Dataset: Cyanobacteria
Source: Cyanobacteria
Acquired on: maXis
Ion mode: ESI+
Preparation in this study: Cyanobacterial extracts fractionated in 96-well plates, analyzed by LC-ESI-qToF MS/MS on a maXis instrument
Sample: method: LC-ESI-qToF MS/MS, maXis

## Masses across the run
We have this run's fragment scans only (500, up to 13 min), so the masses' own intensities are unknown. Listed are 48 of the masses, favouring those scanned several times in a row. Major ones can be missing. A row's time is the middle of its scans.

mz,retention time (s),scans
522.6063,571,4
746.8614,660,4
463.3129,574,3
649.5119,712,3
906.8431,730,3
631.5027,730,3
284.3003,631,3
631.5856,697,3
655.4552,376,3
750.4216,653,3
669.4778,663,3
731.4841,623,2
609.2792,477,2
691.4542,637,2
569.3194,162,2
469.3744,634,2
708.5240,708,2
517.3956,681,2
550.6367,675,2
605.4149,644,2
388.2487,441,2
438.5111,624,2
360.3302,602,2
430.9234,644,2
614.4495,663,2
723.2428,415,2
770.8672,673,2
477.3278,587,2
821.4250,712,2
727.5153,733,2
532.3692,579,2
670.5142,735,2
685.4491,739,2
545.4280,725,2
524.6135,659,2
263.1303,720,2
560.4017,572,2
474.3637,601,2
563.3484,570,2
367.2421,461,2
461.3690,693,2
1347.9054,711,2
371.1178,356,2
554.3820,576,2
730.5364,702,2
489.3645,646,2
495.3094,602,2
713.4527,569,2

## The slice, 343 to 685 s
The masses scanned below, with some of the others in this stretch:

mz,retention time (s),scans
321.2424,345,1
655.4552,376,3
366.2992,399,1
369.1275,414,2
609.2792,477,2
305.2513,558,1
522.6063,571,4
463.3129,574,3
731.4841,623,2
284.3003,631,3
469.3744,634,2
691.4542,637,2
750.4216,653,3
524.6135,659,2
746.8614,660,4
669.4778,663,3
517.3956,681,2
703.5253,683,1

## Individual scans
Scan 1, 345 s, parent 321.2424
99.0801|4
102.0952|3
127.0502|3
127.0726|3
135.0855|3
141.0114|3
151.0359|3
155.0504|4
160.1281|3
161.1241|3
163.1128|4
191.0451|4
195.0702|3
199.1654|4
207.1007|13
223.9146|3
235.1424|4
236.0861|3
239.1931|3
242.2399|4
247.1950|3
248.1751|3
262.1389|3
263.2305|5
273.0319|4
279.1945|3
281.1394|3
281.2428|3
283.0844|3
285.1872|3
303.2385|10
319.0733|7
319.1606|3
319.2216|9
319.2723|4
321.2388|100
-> Ion formula probably C20H33O3+.

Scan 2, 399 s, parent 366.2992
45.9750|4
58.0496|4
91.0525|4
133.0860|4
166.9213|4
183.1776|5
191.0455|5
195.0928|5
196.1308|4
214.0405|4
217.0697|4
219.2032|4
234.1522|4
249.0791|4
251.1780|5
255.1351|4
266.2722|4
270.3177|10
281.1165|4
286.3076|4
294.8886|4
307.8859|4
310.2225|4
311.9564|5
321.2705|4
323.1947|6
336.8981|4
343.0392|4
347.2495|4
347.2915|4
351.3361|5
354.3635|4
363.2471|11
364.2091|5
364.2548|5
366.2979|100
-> Ion formula probably C20H41NNaO3+. Another ion of the same compound would help confirm this.

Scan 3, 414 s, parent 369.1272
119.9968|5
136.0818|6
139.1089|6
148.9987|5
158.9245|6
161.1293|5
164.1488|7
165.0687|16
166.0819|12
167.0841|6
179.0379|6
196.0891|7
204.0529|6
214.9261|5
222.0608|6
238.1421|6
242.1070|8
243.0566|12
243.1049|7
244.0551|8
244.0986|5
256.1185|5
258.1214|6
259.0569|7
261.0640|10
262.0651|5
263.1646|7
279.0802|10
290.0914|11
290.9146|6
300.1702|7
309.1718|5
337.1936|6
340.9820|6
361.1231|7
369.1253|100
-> Ion formula probably C21H22O4P+. This scan alone may not settle the call.

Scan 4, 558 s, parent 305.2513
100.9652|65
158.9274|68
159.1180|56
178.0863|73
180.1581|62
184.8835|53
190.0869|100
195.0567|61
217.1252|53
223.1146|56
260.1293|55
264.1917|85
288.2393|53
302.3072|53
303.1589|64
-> Ion formula probably C20H33O2+. This scan alone may not settle the call.

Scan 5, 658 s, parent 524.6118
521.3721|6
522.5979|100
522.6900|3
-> Reads as inorganic or metal-containing ion. Estimated probability 0.80.

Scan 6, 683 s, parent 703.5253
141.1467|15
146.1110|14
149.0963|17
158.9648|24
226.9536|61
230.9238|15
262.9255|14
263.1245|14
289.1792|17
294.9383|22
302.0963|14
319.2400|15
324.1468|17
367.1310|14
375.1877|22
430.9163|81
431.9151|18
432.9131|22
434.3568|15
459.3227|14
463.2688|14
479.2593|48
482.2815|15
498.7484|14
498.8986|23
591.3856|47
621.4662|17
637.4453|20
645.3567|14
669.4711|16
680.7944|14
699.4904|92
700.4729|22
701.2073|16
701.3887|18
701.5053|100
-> Ion formula probably C39H76O8P+. This scan alone may not settle the call. Much of the strong signal is not assigned to this ion.

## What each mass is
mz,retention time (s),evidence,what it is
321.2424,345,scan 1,tentatively C20H33O3+
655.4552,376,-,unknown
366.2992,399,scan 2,tentatively C20H41NNaO3+
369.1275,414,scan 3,tentatively C21H22O4P+
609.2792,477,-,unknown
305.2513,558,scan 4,tentatively C20H33O2+
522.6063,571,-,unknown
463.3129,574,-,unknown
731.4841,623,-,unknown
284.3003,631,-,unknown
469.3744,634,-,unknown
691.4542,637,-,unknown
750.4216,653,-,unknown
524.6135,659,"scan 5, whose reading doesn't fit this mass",unknown
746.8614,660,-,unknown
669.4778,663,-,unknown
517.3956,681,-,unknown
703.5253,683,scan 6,tentatively C39H76O8P+ (the spectrum may be mixed)